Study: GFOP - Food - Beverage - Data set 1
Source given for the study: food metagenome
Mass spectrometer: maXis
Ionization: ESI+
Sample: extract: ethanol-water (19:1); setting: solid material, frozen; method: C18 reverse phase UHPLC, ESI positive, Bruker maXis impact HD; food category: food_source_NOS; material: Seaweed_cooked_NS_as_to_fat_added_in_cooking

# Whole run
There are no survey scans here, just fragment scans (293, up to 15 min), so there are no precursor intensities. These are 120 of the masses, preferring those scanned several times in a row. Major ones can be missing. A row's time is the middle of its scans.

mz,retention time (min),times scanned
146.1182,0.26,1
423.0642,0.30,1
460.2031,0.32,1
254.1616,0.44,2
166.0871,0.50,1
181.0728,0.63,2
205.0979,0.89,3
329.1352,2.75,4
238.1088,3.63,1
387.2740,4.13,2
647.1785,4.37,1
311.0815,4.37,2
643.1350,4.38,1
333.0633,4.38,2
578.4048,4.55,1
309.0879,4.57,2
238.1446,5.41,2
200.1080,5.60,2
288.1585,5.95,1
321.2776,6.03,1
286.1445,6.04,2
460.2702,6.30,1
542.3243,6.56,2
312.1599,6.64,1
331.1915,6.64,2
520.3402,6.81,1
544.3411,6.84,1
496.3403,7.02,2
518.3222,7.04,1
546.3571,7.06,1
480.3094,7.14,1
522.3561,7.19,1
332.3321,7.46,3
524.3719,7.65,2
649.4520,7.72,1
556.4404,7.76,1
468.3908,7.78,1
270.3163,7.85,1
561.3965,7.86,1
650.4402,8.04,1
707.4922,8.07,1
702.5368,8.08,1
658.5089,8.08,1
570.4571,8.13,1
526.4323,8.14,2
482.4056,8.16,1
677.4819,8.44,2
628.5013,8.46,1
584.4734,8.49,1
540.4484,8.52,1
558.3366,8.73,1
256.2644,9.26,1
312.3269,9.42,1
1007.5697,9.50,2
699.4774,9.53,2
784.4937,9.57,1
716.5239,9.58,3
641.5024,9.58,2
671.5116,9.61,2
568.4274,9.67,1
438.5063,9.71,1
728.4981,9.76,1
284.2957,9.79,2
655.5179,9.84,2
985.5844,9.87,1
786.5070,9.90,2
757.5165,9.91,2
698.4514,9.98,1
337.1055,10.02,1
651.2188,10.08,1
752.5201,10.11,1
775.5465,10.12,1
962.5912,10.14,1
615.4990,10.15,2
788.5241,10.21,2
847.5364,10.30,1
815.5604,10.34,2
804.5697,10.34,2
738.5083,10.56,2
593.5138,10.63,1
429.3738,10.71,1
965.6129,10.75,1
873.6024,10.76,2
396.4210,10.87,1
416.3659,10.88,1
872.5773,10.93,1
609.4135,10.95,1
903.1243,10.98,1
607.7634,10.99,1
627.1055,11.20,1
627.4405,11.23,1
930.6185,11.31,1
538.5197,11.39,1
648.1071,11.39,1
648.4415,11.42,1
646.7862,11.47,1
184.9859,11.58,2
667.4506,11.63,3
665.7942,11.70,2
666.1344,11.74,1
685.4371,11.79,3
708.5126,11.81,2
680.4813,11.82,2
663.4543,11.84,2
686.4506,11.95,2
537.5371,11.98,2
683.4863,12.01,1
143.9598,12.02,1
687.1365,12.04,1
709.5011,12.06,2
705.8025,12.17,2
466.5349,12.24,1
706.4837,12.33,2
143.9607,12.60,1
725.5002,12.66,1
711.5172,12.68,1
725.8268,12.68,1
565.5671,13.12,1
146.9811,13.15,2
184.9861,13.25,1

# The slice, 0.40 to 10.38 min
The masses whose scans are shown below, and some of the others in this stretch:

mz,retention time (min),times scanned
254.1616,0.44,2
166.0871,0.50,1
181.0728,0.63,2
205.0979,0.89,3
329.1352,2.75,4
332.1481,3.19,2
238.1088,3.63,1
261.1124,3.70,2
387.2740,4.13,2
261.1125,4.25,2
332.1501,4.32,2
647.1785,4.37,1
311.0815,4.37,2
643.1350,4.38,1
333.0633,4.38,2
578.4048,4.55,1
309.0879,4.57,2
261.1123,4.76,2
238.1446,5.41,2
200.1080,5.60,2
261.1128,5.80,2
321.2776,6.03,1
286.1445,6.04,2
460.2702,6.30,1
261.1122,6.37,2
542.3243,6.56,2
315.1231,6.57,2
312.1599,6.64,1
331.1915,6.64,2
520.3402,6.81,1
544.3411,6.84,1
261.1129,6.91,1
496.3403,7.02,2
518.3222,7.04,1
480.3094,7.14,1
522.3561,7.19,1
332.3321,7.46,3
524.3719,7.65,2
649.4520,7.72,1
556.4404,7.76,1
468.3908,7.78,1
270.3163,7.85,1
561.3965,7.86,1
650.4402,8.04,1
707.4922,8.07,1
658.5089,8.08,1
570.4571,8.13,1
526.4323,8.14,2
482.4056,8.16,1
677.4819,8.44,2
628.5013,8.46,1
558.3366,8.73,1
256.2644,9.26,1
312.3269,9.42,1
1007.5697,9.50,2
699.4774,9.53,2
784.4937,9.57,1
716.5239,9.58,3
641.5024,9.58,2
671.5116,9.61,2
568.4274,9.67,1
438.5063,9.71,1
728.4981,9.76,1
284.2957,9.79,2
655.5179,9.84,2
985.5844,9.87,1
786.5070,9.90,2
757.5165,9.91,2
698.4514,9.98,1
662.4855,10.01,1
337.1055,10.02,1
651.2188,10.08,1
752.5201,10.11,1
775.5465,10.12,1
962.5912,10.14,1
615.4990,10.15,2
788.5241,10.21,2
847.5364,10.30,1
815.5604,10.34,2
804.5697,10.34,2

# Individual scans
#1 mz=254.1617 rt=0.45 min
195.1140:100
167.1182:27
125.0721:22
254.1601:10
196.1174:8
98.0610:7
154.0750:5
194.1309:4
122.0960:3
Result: [M+H]+ of C11H19N5O2; a weak lead is Verpacamide A, NC(N)=NCCCC1NC(=O)C2CCCN2C1=O or something close to it.
Annotated peaks:
- 98.0610 = C5H8NO+
- 125.0721 = C6H9N2O+
- 167.1182 = C9H15N2O+ (loss of C2H5N3O)
- 194.1309 = C10H16N3O+ (loss of CH4N2O)
- 195.1140 = C10H15N2O2+ (loss of CH5N3)
- 254.1601 = C11H20N5O2+ (precursor)

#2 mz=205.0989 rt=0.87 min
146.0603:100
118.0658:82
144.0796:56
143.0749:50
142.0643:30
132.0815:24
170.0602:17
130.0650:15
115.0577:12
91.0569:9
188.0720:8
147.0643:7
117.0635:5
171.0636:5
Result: By mass alone: 132.0815 C9H10N+, 118.0658 C8H8N+.

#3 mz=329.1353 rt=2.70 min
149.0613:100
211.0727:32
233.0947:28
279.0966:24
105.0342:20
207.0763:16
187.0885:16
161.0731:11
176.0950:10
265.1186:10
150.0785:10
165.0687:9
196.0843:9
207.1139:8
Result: Likely formula C14H20N2O7 ([M+H]+, ion C14H21N2O7+). This scan alone may not settle the call.
Ranked candidates for C14H20N2O7 [M+H]+:
- CC=C(NC1=C(OC)C(=NCC(=O)O)CC(O)(CO)C1)C(=O)O, p=0.17
- COC1=C(NC(C(=O)O)C(C)O)C=C(CO)CC1=NCC(=O)O (in silico), p=0.06
- other, p=0.77
Annotated peaks:
- 105.0342 = C7H5O+
- 149.0613 = C9H9O2+
- 176.0950 = C10H12N2O+•
- 187.0885 = C11H11N2O+
- 207.1139 = C11H15N2O2+
- 211.0727 = C9H11N2O4+
- 233.0947 = C12H13N2O3+
- 265.1186 = C13H17N2O4+ (loss of CH2O2 + H2O)

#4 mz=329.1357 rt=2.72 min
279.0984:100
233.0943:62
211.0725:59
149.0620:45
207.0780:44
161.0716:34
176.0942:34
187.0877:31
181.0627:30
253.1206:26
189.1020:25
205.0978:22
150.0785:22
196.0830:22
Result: Likely formula C14H20N2O7 ([M+H]+, ion C14H21N2O7+).
Ranked candidates for C14H20N2O7 [M+H]+:
- CC=C(NC1=C(OC)C(=NCC(=O)O)CC(O)(CO)C1)C(=O)O, p=0.21
- COC1=C(NC(C(=O)O)C(C)O)C=C(CO)CC1=NCC(=O)O (in silico), p=0.07
- other, p=0.72
Annotated peaks:
- 161.0716 = C9H9N2O+
- 181.0627 = C8H9N2O3+
- 187.0877 = C11H11N2O+
- 196.0830 = C6H14NO6+
- 205.0978 = C11H13N2O2+
- 207.0780 = C10H11N2O3+
- 211.0725 = C9H11N2O4+
- 233.0943 = C12H13N2O3+
- 253.1206 = C12H17N2O4+ (loss of C2H4O3)
- 279.0984 = C13H15N2O5+

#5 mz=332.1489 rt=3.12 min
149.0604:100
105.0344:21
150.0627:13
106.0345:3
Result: [M+NH4]+ of C18H18O5; probably Diethylene glycol dibenzoate, O=C(OCCOCCOC(=O)c1ccccc1)c1ccccc1 or a near isomer.
Ranked candidates for C18H18O5 [M+NH4]+:
- Diethylene glycol dibenzoate, O=C(OCCOCCOC(=O)c1ccccc1)c1ccccc1, p=0.49
- other, p=0.51
Annotated peaks:
- 105.0344 = C7H5O+
- 149.0604 = C9H9O2+

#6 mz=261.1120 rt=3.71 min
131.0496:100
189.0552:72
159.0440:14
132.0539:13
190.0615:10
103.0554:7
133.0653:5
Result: Likely formula C15H16O4 ([M+H]+, ion C15H17O4+).
Ranked candidates:
- Meranzin, COc1ccc2ccc(=O)oc2c1CC(O)C(C)(C)O as [M+H-H2O]+, p=0.13
- Isomeranzin, COc1ccc2ccc(=O)oc2c1CC(=O)C(C)C as [M+H]+, p=0.09
- Meranzin, COc1ccc2ccc(=O)oc2c1CC1OC1(C)C as [M+H]+, p=0.08
- other, p=0.70
Annotated peaks:
- 103.0554 = C8H7+
- 131.0496 = C9H7O+
- 133.0653 = C9H9O+
- 189.0552 = C11H9O3+ (loss of C4H8O)

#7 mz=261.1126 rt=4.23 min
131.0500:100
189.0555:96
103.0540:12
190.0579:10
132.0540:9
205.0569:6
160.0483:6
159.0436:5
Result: Likely formula C15H16O4 ([M+H]+, ion C15H17O4+). Likely class: Coumarins and derivatives.
Ranked candidates:
- Meranzin, COc1ccc2ccc(=O)oc2c1CC(O)C(C)(C)O as [M+H-H2O]+, p=0.13
- Isomeranzin, COc1ccc2ccc(=O)oc2c1CC(=O)C(C)C as [M+H]+, p=0.09
- Meranzin, COc1ccc2ccc(=O)oc2c1CC1OC1(C)C as [M+H]+, p=0.08
- other, p=0.70
Annotated peaks:
- 103.0540 = C8H7+
- 131.0500 = C9H7O+
- 189.0555 = C11H9O3+ (loss of C4H8O)

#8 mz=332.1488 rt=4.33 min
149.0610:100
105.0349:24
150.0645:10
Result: [M+NH4]+ of C18H18O5; probably Diethylene glycol dibenzoate, O=C(OCCOCCOC(=O)c1ccccc1)c1ccccc1 or a near isomer. Likely class: Benzene and substituted derivatives.
Ranked candidates for C18H18O5 [M+NH4]+:
- Diethylene glycol dibenzoate, O=C(OCCOCCOC(=O)c1ccccc1)c1ccccc1, p=0.49
- other, p=0.51
Annotated peaks:
- 105.0349 = C7H5O+
- 149.0610 = C9H9O2+

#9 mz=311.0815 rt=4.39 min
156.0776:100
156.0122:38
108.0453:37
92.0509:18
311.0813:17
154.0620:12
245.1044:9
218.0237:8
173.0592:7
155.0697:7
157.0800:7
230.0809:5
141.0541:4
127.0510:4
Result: [M+H]+ of C12H14N4O4S, probably Sulfadimethoxine, COc1cc(NS(=O)(=O)c2ccc(N)cc2)nc(OC)n1.
Ranked candidates for C12H14N4O4S [M+H]+:
- Sulfadimethoxine, COc1cc(NS(=O)(=O)c2ccc(N)cc2)nc(OC)n1, p=0.79
- sulphamoprine, COc1cc(OC)nc(NS(=O)(=O)c2ccc(N)cc2)n1, p=0.09
- Sulfadoxine, COc1ncnc(NS(=O)(=O)c2ccc(N)cc2)c1OC, p=0.05
- other, p=0.07
Annotated peaks:
- 92.0509 = C6H6N+ from *c1ccc(N)cc1
- 108.0453 = C6H6NO+
- 154.0620 = C6H8N3O2+ from *Nc1cc(OC)nc(OC)n1
- 156.0122 = C6H6NO2S+ from *S(=O)(=O)c1ccc(N)cc1
- 156.0776 = C6H10N3O2+ from *Nc1cc(OC)nc(OC)n1
- 218.0237 = C6H8N3O4S+ from *S(=O)(=O)Nc1cc(OC)nc(OC)n1
- 245.1044 = C12H13N4O2+ (loss of H2O2S)
- 311.0813 = C12H15N4O4S+ (precursor)

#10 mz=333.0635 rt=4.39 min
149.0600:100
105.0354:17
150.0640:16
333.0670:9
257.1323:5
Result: Appears at about the same time as scan 9, and together they fit one molecule, C12H14N4O4S, as [M+H]+ there and [M+Na]+ here. [M+Na]+ of C12H14N4O4S, probably Sulfadimethoxine, COc1cc(NS(=O)(=O)c2ccc(N)cc2)nc(OC)n1. Likely class: Benzene and substituted derivatives. Another ion of the same compound would help confirm this.
Annotated peaks:
- 149.0600 = C9H9O2+
- 333.0670 = C12H14N4NaO4S+ (precursor)

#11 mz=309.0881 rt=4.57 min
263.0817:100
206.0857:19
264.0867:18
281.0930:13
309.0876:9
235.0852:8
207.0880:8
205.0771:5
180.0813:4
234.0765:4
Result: [M+H]+ of C17H12N2O4, probably Flazin, O=C(O)c1cc2c([nH]c3ccccc32)c(-c2ccc(CO)o2)n1.
Ranked candidates for C17H12N2O4 [M+H]+:
- Flazin, O=C(O)c1cc2c([nH]c3ccccc32)c(-c2ccc(CO)o2)n1, p=0.81
- other, p=0.19
Annotated peaks:
- 180.0813 = C13H10N+
- 205.0771 = C14H9N2+
- 206.0857 = C14H10N2+•
- 263.0817 = C16H11N2O2+ (loss of CH2O2)
- 281.0930 = C16H13N2O3+ (loss of CO)
- 309.0876 = C17H13N2O4+ (precursor)

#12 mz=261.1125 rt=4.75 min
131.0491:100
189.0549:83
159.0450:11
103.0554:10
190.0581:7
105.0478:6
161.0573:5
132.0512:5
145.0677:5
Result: Likely formula C15H16O4 ([M+H]+, ion C15H17O4+).
Ranked candidates:
- Meranzin, COc1ccc2ccc(=O)oc2c1CC(O)C(C)(C)O as [M+H-H2O]+, p=0.13
- Isomeranzin, COc1ccc2ccc(=O)oc2c1CC(=O)C(C)C as [M+H]+, p=0.09
- Meranzin, COc1ccc2ccc(=O)oc2c1CC1OC1(C)C as [M+H]+, p=0.08
- other, p=0.70
Annotated peaks:
- 103.0554 = C8H7+
- 131.0491 = C9H7O+
- 159.0450 = C10H7O2+
- 189.0549 = C11H9O3+ (loss of C4H8O)

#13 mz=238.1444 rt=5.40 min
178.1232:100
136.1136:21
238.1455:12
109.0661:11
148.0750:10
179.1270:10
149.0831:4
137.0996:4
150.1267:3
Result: Likely formula C13H19NO3 ([M+H]+, ion C13H20NO3+).
Annotated peaks:
- 109.0661 = C7H9O+
- 136.1136 = C9H14N+
- 178.1232 = C11H16NO+ (loss of C2H4O2)
- 238.1455 = C13H20NO3+ (precursor)

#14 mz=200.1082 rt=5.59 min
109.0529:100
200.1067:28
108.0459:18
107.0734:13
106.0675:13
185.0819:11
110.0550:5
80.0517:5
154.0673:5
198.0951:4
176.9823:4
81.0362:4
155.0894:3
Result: Likely formula C13H13NO ([M+H]+, ion C13H14NO+). Likely class: Benzene and substituted derivatives. This scan alone may not settle the call.
Annotated peaks:
- 107.0734 = C7H9N+•
- 108.0459 = C6H6NO+ (loss of C7H8)
- 109.0529 = C6H7NO+•
- 200.1067 = C13H14NO+ (precursor)

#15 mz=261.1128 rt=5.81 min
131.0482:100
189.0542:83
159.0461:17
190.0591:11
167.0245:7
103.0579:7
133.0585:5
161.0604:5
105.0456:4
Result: Tentative composition C15H17O4+. Another ion of the same compound would help confirm this.

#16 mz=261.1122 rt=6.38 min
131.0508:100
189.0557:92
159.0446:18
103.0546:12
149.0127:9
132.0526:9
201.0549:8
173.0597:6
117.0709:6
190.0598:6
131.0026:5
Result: Likely formula C15H16O4 ([M+H]+, ion C15H17O4+).
Ranked candidates:
- Meranzin, COc1ccc2ccc(=O)oc2c1CC(O)C(C)(C)O as [M+H-H2O]+, p=0.13
- Isomeranzin, COc1ccc2ccc(=O)oc2c1CC(=O)C(C)C as [M+H]+, p=0.09
- Meranzin, COc1ccc2ccc(=O)oc2c1CC1OC1(C)C as [M+H]+, p=0.08
- other, p=0.70
Annotated peaks:
- 103.0546 = C8H7+
- 117.0709 = C9H9+
- 131.0508 = C9H7O+
- 159.0446 = C10H7O2+
- 173.0597 = C11H9O2+ (loss of C4H8O2)
- 189.0557 = C11H9O3+ (loss of C4H8O)
- 201.0549 = C12H9O3+ (loss of C3H8O)

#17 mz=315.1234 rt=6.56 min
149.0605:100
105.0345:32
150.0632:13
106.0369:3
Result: [M+H]+ of C18H18O5; probably Diethylene glycol dibenzoate, O=C(OCCOCCOC(=O)c1ccccc1)c1ccccc1 or a near isomer.
Ranked candidates for C18H18O5 [M+H]+:
- Diethylene glycol dibenzoate, O=C(OCCOCCOC(=O)c1ccccc1)c1ccccc1, p=0.42
- other, p=0.58
Annotated peaks:
- 105.0345 = C7H5O+
- 149.0605 = C9H9O2+

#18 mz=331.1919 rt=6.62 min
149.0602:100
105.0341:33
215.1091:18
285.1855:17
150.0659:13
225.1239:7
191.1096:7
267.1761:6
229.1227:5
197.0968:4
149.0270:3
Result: [M+H]+ of C20H26O4; best candidate, uncertain: Carnosol, CC(C)c1cc2c(c(O)c1O)C13CCCC(C)(C)C1CC2OC3=O.
Ranked candidates for C20H26O4 [M+H]+:
- Carnosol, CC(C)c1cc2c(c(O)c1O)C13CCCC(C)(C)C1CC2OC3=O, p=0.58
- CC(C)c1cc(O)c2c(c1O)C1CC3C(C)(C)CCCC23C(=O)O1, p=0.13
- CC(C)C1=CC(=O)C2=C(CCC3C(C)(C(=O)O)CCCC23C)C1=O, p=0.06
- CC(C)c1c(O)cc2c(c1O)C1CC3C(C)(C)CCCC23C(=O)O1, p=0.05
- other, p=0.18
Annotated peaks:
- 105.0341 = C7H5O+
- 149.0602 = C9H9O2+
- 197.0968 = C14H13O+
- 215.1091 = C14H15O2+
- 229.1227 = C15H17O2+
- 267.1761 = C19H23O+ (loss of CH2O2 + H2O)
- 285.1855 = C19H25O2+ (loss of CH2O2)

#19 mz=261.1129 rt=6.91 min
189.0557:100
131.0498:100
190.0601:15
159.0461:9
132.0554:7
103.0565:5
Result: Likely formula C15H16O4 ([M+H]+, ion C15H17O4+).
Ranked candidates:
- Meranzin, COc1ccc2ccc(=O)oc2c1CC(O)C(C)(C)O as [M+H-H2O]+, p=0.13
- Isomeranzin, COc1ccc2ccc(=O)oc2c1CC(=O)C(C)C as [M+H]+, p=0.09
- Meranzin, COc1ccc2ccc(=O)oc2c1CC1OC1(C)C as [M+H]+, p=0.08
- other, p=0.70
Annotated peaks:
- 131.0498 = C9H7O+
- 189.0557 = C11H9O3+ (loss of C4H8O)

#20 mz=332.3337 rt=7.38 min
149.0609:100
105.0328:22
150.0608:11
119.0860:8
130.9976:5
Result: Tentative composition C23H42N+. This scan alone may not settle the call. Much of the strong signal is not assigned to this ion.

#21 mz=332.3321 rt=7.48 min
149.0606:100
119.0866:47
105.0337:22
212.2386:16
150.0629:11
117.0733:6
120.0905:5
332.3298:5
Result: Composition C23H42N+; not identified further. This scan alone may not settle the call. Much of the strong signal is not assigned to this ion.

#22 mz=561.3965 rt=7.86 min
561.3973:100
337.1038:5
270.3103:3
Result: Tentative composition C28H58NaO9+. Another ion of the same compound would help confirm this.

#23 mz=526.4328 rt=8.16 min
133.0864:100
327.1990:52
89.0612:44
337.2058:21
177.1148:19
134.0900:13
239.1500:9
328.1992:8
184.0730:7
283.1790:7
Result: Likely formula C27H56O8 ([M+NH4]+, ion C27H60NO8+).

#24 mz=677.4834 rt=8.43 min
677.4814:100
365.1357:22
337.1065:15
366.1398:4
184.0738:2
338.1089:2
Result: Tentative composition C34H70NaO11+. Another ion of the same compound would help confirm this.

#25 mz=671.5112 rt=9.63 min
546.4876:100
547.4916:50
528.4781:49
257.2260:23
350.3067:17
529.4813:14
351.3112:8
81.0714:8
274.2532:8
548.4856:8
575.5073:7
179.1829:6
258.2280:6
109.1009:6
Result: Tentative composition C38H71O9+. Another ion of the same compound would help confirm this.
Annotated peaks:
- 109.1009 = C8H13+
- 575.5073 = C37H67O4+ (loss of CH4O5)

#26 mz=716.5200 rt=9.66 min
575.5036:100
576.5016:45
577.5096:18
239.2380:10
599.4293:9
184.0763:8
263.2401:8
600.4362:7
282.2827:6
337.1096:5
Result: Composition C39H75NO8P+; not identified further.

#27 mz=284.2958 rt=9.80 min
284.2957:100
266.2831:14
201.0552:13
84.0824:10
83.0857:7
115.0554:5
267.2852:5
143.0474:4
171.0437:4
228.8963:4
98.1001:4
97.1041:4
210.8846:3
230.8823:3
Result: Composition C18H38NO+; not identified further. This scan alone may not settle the call.

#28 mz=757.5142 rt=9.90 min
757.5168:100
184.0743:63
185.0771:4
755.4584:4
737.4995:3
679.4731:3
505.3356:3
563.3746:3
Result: Tentative formulas, best first: C40H74N2O9P+, score 0.08.

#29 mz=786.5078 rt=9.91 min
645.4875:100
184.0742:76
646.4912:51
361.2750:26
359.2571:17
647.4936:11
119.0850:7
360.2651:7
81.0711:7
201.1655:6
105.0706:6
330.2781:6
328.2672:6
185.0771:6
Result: Composition C45H73NO8P+; not identified further.
Annotated peaks:
- 81.0711 = C6H9+
- 105.0706 = C8H9+
- 184.0742 = C5H15NO4P+
- 201.1655 = C15H21+
- 328.2672 = C22H34NO+
- 361.2750 = C23H37O3+

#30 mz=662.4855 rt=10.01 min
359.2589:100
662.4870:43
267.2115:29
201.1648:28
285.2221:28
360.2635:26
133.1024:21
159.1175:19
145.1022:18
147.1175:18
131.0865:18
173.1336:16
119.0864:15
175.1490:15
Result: By mass alone: 173.1336 C13H17+, 159.1175 C12H15+, 147.1175 C11H15+, 145.1022 C11H13+, 133.1024 C10H13+, 131.0865 C10H11+, 119.0864 C9H11+.

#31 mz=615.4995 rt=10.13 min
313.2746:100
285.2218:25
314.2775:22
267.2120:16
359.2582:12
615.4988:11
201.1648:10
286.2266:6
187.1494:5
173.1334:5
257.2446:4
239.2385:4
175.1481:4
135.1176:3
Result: Tentative composition C39H67O5+.
Annotated peaks:
- 173.1334 = C13H17+
- 187.1494 = C14H19+
- 201.1648 = C15H21+
- 239.2385 = C16H31O+
- 267.2120 = C20H27+
- 285.2218 = C20H29O+
- 313.2746 = C19H37O3+
- 615.4988 = C39H67O5+ (precursor)

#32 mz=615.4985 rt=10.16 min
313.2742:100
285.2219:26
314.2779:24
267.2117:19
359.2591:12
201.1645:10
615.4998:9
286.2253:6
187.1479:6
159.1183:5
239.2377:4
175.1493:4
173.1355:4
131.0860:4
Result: Tentative composition C39H67O5+.
Annotated peaks:
- 159.1183 = C12H15+
- 175.1493 = C13H19+
- 201.1645 = C15H21+
- 239.2377 = C16H31O+
- 267.2117 = C20H27+
- 285.2219 = C20H29O+
- 313.2742 = C19H37O3+
- 359.2591 = C23H35O3+
- 615.4998 = C39H67O5+ (precursor)

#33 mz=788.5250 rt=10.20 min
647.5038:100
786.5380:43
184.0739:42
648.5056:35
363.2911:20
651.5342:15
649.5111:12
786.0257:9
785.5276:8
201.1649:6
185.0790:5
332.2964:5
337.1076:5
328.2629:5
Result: Composition C45H75NO8P+; not identified further.

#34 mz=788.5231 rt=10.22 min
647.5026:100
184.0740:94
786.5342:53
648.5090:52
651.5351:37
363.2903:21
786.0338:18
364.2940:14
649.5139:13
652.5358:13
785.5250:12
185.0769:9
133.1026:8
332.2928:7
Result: Composition C45H75NO8P+; not identified further.
Annotated peaks:
- 133.1026 = C10H13+
- 184.0740 = C5H15NO4P+
- 363.2903 = C23H39O3+
- 651.5351 = C43H71O4+

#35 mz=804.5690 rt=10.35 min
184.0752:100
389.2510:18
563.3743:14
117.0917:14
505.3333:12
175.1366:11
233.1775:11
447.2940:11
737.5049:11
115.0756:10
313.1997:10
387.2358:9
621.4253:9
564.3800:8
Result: By mass alone: 117.0917 C6H13O2+.

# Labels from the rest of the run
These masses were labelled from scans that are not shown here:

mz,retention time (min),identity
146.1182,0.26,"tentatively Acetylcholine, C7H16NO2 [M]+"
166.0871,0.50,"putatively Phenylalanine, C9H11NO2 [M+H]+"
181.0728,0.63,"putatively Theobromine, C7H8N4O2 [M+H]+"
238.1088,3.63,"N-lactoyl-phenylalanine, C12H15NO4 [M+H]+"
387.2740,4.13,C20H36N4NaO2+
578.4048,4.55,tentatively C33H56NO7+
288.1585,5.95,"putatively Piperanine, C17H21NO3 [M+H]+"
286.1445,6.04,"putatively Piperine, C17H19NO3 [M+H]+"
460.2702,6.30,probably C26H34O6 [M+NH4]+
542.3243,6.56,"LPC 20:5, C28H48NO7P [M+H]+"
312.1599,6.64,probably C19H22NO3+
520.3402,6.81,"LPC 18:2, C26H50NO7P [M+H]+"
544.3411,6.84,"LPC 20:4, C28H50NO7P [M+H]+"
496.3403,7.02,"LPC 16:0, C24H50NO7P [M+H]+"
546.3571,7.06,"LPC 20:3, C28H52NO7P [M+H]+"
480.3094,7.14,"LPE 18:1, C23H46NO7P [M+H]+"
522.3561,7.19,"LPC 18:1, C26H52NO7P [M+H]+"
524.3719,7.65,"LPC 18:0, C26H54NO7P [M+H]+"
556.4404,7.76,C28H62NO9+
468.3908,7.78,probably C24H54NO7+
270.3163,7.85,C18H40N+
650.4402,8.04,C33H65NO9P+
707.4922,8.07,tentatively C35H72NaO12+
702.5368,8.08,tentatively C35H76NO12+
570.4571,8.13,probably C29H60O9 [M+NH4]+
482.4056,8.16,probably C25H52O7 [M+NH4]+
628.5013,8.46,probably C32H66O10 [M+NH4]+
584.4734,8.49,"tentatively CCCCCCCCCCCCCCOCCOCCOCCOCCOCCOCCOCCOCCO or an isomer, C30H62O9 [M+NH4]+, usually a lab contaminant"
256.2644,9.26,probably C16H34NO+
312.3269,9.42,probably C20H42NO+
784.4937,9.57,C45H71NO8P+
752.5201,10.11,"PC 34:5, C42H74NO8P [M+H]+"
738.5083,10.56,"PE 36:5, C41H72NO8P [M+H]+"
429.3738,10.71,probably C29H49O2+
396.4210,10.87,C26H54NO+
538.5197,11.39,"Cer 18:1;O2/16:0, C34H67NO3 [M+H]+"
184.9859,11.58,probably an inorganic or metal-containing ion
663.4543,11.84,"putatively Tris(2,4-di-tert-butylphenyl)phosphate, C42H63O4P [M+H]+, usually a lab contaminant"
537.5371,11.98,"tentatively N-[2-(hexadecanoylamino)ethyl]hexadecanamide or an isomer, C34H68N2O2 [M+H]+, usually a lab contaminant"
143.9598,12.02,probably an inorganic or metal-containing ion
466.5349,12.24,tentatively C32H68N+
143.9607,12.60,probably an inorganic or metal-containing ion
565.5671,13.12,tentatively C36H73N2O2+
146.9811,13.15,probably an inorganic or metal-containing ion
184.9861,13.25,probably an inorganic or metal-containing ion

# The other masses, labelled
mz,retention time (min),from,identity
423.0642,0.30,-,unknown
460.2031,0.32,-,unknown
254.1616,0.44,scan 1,"tentatively Verpacamide A or an isomer, C11H19N5O2 [M+H]+"
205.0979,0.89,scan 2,unknown
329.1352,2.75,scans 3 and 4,probably C14H20N2O7 [M+H]+
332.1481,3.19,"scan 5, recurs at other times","likely Diethylene glycol dibenzoate or an isomer, C18H18O5 [M+NH4]+, usually a lab contaminant (perhaps background, or a peak's tail)"
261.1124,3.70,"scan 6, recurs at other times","probably C15H16O4 [M+H]+ (perhaps background, or a peak's tail)"
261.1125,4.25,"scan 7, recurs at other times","probably C15H16O4 [M+H]+ (perhaps background, or a peak's tail)"
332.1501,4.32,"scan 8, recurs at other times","likely Diethylene glycol dibenzoate or an isomer, C18H18O5 [M+NH4]+, usually a lab contaminant (perhaps background, or a peak's tail)"
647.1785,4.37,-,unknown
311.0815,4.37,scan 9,"likely Sulfadimethoxine, C12H14N4O4S [M+H]+, often an added standard"
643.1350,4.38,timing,"probably [2M+Na]+ of the molecule that gives 311.0815 (likely Sulfadimethoxine), often an added standard"
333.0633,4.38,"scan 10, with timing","probably [M+Na]+ of the molecule that gives 311.0815 (likely Sulfadimethoxine), often an added standard"
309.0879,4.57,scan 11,"likely Flazin, C17H12N2O4 [M+H]+"
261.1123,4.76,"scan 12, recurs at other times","probably C15H16O4 [M+H]+ (perhaps background, or a peak's tail)"
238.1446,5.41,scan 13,probably C13H19NO3 [M+H]+
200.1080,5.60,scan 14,probably C13H13NO [M+H]+
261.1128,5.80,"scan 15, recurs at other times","tentatively C15H17O4+ (perhaps background, or a peak's tail)"
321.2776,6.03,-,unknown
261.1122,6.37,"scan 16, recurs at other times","probably C15H16O4 [M+H]+ (perhaps background, or a peak's tail)"
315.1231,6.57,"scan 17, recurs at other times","likely Diethylene glycol dibenzoate or an isomer, C18H18O5 [M+H]+, usually a lab contaminant (perhaps background, or a peak's tail)"
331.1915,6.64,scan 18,"tentatively Carnosol, C20H26O4 [M+H]+"
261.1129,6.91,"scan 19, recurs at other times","probably C15H16O4 [M+H]+ (perhaps background, or a peak's tail)"
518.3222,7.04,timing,probably [M+Na]+ of the molecule that gives 496.3403 (LPC 16:0)
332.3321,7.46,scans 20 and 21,tentatively C23H42N+ (the spectrum may be mixed)
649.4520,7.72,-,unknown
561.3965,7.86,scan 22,tentatively C28H58NaO9+
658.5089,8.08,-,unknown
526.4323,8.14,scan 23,probably C27H56O8 [M+NH4]+
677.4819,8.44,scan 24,tentatively C34H70NaO11+
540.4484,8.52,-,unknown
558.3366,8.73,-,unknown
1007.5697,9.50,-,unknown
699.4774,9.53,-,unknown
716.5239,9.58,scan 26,probably C39H75NO8P+
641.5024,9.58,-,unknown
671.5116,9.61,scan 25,tentatively C38H71O9+
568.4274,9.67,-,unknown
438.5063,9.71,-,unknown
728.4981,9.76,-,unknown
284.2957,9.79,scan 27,probably C18H38NO+
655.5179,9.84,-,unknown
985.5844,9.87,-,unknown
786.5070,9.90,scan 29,C45H73NO8P+
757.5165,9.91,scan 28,unknown
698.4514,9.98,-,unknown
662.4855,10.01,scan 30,unknown
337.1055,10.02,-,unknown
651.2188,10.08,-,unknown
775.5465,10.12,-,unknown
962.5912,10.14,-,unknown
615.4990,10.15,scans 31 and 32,tentatively C39H67O5+
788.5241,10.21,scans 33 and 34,probably C45H75NO8P+
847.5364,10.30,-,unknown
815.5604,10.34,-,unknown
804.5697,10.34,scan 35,unknown
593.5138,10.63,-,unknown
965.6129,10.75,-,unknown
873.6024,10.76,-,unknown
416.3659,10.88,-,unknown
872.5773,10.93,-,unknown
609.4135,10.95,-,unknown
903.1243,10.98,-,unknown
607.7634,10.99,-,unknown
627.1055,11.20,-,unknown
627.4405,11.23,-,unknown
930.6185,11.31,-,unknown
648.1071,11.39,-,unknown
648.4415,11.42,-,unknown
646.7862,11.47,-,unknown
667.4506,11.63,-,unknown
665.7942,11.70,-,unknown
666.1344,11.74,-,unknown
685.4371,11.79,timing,"probably [M+Na]+ of the molecule that gives 663.4543 (putatively Tris(2,4-di-tert-butylphenyl)phosphate), usually a lab contaminant"
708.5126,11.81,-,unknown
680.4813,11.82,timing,"probably [M+NH4]+ of the molecule that gives 663.4543 (putatively Tris(2,4-di-tert-butylphenyl)phosphate), usually a lab contaminant"
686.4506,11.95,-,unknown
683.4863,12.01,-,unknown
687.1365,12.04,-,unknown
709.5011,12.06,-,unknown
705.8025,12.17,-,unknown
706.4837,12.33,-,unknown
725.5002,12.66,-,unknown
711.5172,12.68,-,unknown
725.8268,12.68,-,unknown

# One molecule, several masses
- At 4.37 min, 3 masses probably come from one molecule, likely Sulfadimethoxine (C12H14N4O4S), often an added standard: 311.0815 [M+H]+, 333.0633 [M+Na]+ and 643.1350 [2M+Na]+.
- At 7.02 min, 2 masses probably come from one molecule, LPC 16:0 (C24H50NO7P): 496.3403 [M+H]+ and 518.3222 [M+Na]+.
- At 11.84 min, 3 masses probably come from one molecule, putatively Tris(2,4-di-tert-butylphenyl)phosphate (C42H63O4P), usually a lab contaminant: 663.4543 [M+H]+, 685.4371 [M+Na]+ and 680.4813 [M+NH4]+.